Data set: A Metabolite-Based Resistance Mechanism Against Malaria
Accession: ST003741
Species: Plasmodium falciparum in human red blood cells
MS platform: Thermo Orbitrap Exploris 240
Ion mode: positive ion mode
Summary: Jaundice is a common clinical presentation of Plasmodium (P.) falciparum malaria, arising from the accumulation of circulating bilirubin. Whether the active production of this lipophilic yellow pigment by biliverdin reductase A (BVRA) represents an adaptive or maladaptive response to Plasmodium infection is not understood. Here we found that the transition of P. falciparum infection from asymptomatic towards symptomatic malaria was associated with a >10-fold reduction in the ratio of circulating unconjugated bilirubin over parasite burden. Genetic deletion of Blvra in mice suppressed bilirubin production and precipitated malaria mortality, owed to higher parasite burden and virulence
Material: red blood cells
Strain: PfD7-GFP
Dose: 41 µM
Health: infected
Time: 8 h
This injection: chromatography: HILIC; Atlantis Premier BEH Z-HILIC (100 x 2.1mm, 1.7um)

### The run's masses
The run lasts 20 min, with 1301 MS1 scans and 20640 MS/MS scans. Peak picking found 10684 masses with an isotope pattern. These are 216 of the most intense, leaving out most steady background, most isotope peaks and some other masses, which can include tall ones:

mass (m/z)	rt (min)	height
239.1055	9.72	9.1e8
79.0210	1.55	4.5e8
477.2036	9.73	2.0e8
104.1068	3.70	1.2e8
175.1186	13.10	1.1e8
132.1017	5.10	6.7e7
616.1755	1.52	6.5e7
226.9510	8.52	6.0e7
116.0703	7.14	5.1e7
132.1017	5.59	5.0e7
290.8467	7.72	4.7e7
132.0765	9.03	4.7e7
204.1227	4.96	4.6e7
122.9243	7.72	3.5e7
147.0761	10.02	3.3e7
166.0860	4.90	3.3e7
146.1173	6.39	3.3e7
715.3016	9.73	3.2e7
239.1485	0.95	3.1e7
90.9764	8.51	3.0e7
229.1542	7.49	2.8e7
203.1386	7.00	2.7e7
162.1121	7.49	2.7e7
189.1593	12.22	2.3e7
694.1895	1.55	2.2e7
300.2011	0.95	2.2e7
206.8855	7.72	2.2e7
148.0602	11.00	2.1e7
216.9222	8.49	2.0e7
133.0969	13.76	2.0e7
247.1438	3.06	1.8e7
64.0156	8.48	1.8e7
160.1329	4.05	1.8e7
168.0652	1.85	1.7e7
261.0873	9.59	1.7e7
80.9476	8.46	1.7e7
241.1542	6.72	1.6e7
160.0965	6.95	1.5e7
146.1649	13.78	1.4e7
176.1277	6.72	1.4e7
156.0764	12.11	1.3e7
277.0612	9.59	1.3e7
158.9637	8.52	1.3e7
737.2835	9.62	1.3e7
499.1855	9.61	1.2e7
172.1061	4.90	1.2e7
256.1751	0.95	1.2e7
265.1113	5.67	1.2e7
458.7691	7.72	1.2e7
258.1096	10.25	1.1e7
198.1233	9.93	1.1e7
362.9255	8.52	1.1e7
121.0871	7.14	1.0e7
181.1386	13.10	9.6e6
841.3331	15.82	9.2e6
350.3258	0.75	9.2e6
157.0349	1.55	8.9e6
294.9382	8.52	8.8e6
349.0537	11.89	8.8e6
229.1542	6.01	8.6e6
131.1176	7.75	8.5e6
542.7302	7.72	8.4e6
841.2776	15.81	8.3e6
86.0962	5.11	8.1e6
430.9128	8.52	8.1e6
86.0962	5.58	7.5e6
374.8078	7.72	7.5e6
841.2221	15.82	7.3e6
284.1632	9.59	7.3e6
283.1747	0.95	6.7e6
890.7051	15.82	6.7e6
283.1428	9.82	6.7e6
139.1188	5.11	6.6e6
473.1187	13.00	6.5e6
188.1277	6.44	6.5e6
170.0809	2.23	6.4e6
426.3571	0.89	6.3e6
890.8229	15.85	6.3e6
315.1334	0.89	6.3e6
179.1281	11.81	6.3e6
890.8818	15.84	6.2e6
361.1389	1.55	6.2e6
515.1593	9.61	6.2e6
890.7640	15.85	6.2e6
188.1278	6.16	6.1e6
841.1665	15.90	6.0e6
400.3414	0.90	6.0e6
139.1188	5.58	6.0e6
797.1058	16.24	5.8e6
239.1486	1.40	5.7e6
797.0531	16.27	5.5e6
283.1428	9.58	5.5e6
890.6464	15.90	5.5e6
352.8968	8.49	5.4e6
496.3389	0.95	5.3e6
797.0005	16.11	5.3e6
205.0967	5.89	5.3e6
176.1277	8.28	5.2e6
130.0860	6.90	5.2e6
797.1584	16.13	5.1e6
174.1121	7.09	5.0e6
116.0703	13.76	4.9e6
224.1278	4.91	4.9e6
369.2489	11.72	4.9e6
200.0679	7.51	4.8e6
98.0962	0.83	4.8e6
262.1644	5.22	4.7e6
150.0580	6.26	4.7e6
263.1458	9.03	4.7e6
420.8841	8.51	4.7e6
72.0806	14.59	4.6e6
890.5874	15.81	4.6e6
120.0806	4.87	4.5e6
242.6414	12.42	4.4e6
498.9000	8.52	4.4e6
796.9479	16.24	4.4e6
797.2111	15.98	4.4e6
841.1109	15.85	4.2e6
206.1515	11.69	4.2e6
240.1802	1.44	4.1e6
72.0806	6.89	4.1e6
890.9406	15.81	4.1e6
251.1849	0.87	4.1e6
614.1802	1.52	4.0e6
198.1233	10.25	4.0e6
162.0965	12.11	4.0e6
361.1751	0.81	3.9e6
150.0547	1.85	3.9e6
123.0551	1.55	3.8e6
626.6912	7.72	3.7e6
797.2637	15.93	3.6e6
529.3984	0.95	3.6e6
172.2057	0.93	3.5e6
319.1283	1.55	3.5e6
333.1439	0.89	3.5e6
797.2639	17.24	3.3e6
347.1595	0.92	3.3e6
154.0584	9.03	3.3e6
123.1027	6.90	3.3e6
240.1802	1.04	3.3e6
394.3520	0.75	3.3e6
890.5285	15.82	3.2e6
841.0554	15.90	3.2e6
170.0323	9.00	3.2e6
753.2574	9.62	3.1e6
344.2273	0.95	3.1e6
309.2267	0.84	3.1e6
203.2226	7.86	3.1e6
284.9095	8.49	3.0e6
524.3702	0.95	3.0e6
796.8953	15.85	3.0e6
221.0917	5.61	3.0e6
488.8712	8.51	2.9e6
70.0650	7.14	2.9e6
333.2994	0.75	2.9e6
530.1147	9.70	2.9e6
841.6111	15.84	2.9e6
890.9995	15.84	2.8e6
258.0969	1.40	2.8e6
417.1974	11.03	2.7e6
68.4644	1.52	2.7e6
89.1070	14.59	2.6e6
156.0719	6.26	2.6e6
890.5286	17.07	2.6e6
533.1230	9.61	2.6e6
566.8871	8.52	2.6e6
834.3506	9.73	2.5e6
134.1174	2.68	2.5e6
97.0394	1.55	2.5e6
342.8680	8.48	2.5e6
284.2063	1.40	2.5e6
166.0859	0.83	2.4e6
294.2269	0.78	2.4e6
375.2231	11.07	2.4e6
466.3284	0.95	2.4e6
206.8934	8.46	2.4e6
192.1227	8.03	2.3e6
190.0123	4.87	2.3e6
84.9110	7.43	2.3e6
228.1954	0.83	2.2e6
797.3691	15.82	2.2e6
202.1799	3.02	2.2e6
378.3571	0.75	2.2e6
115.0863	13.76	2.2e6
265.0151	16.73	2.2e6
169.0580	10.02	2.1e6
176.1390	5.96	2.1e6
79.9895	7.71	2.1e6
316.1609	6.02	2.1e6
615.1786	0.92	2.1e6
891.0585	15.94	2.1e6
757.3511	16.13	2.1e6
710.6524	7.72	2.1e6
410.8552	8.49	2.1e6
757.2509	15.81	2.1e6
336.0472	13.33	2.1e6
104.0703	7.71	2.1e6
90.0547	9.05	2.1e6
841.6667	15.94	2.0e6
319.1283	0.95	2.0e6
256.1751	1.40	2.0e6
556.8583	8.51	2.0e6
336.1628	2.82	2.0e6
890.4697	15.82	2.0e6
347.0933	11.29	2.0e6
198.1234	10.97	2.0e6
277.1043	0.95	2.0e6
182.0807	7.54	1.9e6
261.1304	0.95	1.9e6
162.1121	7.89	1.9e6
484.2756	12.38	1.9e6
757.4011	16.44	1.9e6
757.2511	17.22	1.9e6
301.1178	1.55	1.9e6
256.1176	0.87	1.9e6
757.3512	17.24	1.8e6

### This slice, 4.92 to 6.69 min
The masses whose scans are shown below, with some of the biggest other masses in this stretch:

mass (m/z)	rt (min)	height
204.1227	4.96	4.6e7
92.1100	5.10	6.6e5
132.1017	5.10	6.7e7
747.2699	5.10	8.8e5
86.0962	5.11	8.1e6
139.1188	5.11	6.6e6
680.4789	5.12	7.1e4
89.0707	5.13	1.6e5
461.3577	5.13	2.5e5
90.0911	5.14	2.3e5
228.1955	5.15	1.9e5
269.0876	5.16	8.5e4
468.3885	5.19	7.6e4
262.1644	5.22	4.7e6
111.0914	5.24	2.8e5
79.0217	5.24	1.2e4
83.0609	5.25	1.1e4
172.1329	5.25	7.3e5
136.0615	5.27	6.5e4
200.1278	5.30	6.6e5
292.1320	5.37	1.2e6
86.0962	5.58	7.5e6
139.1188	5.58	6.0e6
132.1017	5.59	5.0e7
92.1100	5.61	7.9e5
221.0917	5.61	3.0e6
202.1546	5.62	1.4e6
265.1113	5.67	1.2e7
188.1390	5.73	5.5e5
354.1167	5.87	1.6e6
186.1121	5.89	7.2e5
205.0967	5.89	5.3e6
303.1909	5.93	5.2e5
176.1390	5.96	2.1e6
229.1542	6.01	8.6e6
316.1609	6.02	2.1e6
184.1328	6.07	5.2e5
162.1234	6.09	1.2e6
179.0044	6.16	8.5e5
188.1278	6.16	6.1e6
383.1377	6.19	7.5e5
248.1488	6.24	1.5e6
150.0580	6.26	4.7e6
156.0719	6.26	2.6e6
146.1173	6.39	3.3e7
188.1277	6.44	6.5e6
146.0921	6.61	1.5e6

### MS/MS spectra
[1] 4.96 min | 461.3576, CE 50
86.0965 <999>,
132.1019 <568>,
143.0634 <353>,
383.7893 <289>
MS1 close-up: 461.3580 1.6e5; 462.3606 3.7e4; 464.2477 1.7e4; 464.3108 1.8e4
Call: The ion is C24H49N2O6+.
Annotated peaks:
- 86.0965 C5H12N+
- 132.1019 C6H14NO2+

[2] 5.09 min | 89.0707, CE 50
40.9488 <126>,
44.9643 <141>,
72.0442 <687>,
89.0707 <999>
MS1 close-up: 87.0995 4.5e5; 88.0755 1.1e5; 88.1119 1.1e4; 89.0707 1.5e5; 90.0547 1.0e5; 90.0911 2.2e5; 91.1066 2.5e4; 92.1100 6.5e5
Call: The ion is C3H9N2O+. May be an in-source fragment.
Annotated peaks:
- 72.0442 C3H6NO+ (NH3 lost)
- 89.0707 C3H9N2O+ (precursor)

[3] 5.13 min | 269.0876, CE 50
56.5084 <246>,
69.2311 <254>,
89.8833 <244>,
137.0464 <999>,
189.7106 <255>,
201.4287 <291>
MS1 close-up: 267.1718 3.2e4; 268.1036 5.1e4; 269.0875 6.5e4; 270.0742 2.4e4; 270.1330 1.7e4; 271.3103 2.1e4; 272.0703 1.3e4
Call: The ion is C10H13N4O5+. This scan alone may not settle the call. Much of the strong signal is not assigned to this ion.

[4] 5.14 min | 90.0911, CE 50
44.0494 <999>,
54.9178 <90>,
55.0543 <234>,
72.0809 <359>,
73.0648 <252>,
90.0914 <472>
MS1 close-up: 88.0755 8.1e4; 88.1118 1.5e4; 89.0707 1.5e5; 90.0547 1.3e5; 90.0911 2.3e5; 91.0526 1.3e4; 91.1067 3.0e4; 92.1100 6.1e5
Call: C4H12NO+; most likely C4H11NO as [M+H]+. No structure assigned.
Candidates for C4H11NO [M+H]+, with the chance of each:
- Dimethylethanolamine, CN(C)CCO: 23%
- 2-ethoxyethanamine, CCOCCN: 17%
- 3-aminobutan-1-ol, CC(N)CCO: 5%
- 2-(ethylamino)ethanol, CCNCCO: 3%
- 3-(methylamino)propan-1-ol, CNCCCO: 3%
- none of these: 49%
Annotated peaks:
- 44.0494 C2H6N+ (C2H6O lost)
- 55.0543 C4H7+ (H2O + NH3 lost)
- 72.0809 C4H10N+ (H2O lost)
- 73.0648 C4H9O+ (NH3 lost)
- 90.0914 C4H12NO+ (precursor)

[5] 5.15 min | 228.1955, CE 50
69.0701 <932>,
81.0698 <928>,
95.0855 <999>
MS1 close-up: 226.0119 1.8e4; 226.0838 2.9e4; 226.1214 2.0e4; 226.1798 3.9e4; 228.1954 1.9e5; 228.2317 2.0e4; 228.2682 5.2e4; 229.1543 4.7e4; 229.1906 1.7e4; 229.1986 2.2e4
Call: The ion is C13H26NO2+.
Annotated peaks:
- 69.0701 C5H9+
- 81.0698 C6H9+
- 95.0855 C7H11+

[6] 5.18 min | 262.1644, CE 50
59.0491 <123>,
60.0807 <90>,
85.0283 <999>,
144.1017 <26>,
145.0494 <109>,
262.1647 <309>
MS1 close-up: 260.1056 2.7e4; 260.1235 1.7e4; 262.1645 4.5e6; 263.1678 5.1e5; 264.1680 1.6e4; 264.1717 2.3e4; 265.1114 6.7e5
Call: acylcarnitine; CAR 5:0;O; C12H23NO5; [M+H]+. Only the carbons, unsaturation and extra oxygens of the chain are known.
Annotated peaks:
- 59.0491 C3H7O+
- 60.0807 C3H10N+
- 85.0283 C4H5O2+
- 145.0494 C6H9O4+
- 262.1647 C12H24NO5+ (precursor)

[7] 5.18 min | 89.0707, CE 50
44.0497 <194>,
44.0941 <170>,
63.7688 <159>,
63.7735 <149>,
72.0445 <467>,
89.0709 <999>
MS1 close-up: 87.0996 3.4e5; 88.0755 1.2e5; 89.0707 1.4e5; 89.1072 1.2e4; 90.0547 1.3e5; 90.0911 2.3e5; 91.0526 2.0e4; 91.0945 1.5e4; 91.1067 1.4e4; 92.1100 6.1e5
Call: The ion is C3H9N2O+. May be an in-source fragment.
Annotated peaks:
- 44.0497 C2H6N+ (CH3NO lost)
- 72.0445 C3H6NO+ (NH3 lost)
- 89.0709 C3H9N2O+ (precursor)

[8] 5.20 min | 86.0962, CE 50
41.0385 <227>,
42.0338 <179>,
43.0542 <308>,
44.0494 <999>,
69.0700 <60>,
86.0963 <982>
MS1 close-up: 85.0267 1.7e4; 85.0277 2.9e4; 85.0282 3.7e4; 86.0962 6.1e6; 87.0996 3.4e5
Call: The ion is C5H12N+. May be an in-source fragment.
Annotated peaks:
- 41.0385 C3H5+ (C2H7N lost)
- 42.0338 C2H4N+ (C3H8 lost)
- 43.0542 C3H7+ (C2H5N lost)
- 44.0494 C2H6N+ (C3H6 lost)
- 69.0700 C5H9+ (NH3 lost)
- 86.0963 C5H12N+ (precursor)

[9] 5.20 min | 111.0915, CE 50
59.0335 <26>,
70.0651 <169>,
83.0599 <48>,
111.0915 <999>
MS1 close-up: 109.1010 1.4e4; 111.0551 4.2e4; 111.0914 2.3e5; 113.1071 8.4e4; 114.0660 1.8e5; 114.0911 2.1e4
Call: The ion is C6H11N2+.
Annotated peaks:
- 70.0651 C4H8N+ (C2H3N lost)
- 83.0599 C4H7N2+ (C2H4 lost)
- 111.0915 C6H11N2+ (precursor)

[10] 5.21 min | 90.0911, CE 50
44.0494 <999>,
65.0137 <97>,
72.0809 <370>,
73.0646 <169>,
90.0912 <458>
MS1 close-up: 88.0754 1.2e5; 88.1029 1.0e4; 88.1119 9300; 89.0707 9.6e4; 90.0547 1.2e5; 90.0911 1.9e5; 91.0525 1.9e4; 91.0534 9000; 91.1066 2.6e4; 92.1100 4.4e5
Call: C4H12NO+; most likely C4H11NO as [M+H]+. No structure assigned.
Candidates for C4H11NO [M+H]+, with the chance of each:
- Dimethylethanolamine, CN(C)CCO: 23%
- 2-ethoxyethanamine, CCOCCN: 17%
- 3-aminobutan-1-ol, CC(N)CCO: 5%
- 2-(ethylamino)ethanol, CCNCCO: 3%
- 3-(methylamino)propan-1-ol, CNCCCO: 3%
- none of these: 49%
Annotated peaks:
- 44.0494 C2H6N+ (C2H6O lost)
- 72.0809 C4H10N+ (H2O lost)
- 73.0646 C4H9O+ (NH3 lost)
- 90.0912 C4H12NO+ (precursor)

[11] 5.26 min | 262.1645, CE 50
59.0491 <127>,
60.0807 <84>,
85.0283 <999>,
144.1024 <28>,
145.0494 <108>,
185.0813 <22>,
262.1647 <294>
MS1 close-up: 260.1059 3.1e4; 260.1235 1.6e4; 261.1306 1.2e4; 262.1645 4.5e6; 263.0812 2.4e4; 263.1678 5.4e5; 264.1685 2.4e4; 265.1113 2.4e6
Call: Lipid: CAR 5:0;O (C12H23NO5, [M+H]+).
Annotated peaks:
- 59.0491 C3H7O+
- 60.0807 C3H10N+
- 85.0283 C4H5O2+
- 145.0494 C6H9O4+
- 262.1647 C12H24NO5+ (precursor)

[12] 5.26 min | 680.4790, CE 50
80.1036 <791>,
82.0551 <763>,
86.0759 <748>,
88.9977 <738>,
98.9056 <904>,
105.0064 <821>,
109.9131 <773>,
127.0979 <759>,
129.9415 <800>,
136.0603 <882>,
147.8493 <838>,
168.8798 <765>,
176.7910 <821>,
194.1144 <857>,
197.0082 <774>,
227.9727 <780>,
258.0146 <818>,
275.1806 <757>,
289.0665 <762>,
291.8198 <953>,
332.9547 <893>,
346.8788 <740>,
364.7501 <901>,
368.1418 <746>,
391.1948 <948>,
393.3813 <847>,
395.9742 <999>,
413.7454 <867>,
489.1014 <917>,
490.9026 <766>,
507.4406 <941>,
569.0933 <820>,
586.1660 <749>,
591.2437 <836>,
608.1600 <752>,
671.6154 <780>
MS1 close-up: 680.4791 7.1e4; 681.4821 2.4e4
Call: Tentative composition C42H67NO4P+. Another ion of the same compound would help confirm this. Much of the strong signal is not assigned to this ion.

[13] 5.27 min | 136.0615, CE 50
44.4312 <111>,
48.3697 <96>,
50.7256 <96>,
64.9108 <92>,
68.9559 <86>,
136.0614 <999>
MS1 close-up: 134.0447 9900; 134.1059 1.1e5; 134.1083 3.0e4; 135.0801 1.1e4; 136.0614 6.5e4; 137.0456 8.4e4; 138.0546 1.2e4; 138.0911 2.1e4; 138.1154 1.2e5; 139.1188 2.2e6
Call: The ion is C5H6N5+. This scan alone may not settle the call.

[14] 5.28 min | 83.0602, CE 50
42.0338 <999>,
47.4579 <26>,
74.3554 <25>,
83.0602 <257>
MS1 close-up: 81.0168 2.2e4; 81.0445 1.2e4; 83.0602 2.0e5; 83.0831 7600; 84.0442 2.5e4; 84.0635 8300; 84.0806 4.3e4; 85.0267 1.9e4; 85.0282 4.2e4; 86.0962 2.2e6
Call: The ion is C4H7N2+. This scan alone may not settle the call.
Annotated peaks:
- 42.0338 C2H4N+ (C2H3N lost)
- 83.0602 C4H7N2+ (precursor)

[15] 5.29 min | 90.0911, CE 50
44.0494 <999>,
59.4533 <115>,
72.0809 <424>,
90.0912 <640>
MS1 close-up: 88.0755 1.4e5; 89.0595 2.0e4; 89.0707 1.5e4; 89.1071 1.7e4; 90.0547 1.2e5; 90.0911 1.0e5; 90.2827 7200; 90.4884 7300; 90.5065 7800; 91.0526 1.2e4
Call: C4H12NO+; most likely C4H11NO as [M+H]+. No structure assigned. The spectrum may be mixed.
Candidates for C4H11NO [M+H]+, with the chance of each:
- 2-(ethylamino)ethanol, CCNCCO: 27%
- Dimethylethanolamine, CN(C)CCO: 25%
- 3-(methylamino)propan-1-ol, CNCCCO: 5%
- none of these: 43%
Annotated peaks:
- 44.0494 C2H6N+ (C2H6O lost)
- 72.0809 C4H10N+ (H2O lost)
- 90.0912 C4H12NO+ (precursor)

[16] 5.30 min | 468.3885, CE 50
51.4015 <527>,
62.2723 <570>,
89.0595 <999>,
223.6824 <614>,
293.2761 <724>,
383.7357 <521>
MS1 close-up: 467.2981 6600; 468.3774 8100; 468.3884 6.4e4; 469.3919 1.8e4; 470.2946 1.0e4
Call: Tentative composition C24H54NO7+. This scan alone may not settle the call. Much of the strong signal is not assigned to this ion.

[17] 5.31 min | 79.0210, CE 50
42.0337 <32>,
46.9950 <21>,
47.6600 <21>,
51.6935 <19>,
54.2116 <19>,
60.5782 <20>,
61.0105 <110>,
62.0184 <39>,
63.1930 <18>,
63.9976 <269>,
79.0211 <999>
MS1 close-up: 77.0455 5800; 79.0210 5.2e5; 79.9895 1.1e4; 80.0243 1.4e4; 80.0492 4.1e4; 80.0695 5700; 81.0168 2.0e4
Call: [M+H]+ of C2H6OS, probably Dimethyl sulfoxide, C[S+](C)[O-].
Candidates for C2H6OS [M+H]+, with the chance of each:
- Dimethyl sulfoxide, C[S+](C)[O-]: 90%
- none of these: 10%
Annotated peaks:
- 46.9950 CH3S+ (CH4O lost)
- 61.0105 C2H5S+ (H2O lost)
- 79.0211 C2H7OS+ (precursor)

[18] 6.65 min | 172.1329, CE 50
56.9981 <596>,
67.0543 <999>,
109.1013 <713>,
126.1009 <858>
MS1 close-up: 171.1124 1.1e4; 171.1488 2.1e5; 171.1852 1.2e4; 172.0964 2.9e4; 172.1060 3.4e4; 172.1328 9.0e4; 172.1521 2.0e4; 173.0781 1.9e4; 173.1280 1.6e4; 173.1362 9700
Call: The ion is C9H18NO2+.
Annotated peaks:
- 67.0543 C5H7+
- 109.1013 C8H13+ (CH5NO2 lost)

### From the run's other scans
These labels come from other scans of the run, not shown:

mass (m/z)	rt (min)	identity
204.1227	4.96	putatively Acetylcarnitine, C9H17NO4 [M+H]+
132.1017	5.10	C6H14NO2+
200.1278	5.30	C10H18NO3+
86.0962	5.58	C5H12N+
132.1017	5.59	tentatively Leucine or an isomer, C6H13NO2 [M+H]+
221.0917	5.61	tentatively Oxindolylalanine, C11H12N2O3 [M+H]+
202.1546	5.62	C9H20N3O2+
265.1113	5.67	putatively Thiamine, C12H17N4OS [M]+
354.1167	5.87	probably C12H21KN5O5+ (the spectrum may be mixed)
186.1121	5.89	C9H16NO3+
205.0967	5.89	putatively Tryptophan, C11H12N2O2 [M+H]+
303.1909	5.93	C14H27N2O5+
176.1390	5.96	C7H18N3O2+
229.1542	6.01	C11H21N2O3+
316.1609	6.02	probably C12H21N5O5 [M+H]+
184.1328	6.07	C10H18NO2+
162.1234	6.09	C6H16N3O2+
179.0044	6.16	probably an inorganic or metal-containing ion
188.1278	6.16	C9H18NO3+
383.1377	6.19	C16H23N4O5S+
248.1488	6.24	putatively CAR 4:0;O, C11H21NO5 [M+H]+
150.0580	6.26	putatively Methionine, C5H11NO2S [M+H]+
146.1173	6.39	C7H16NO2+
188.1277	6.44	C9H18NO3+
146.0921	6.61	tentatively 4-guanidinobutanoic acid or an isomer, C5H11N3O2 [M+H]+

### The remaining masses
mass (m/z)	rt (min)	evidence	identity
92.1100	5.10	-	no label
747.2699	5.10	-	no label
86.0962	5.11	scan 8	C5H12N+
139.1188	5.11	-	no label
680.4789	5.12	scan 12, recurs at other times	tentatively C42H67NO4P+ (the spectrum may be mixed) (perhaps background, or a peak's tail)
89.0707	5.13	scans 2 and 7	C3H9N2O+
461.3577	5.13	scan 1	C24H49N2O6+
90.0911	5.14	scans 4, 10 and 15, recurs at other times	probably C4H11NO [M+H]+ (perhaps background, or a peak's tail)
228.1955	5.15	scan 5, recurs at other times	C13H26NO2+ (perhaps background, or a peak's tail)
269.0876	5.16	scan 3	probably C10H13N4O5+ (the spectrum may be mixed)
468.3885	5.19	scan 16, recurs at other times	tentatively C24H54NO7+ (the spectrum may be mixed) (perhaps background, or a peak's tail)
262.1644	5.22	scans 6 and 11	CAR 5:0;O, C12H23NO5 [M+H]+
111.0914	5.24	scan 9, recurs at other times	C6H11N2+ (perhaps background, or a peak's tail)
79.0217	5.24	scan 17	likely Dimethyl sulfoxide, C2H6OS [M+H]+, usually a lab contaminant
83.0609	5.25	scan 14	probably C4H7N2+
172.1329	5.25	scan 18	C9H18NO2+
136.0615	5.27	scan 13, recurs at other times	probably C5H6N5+ (perhaps background, or a peak's tail)
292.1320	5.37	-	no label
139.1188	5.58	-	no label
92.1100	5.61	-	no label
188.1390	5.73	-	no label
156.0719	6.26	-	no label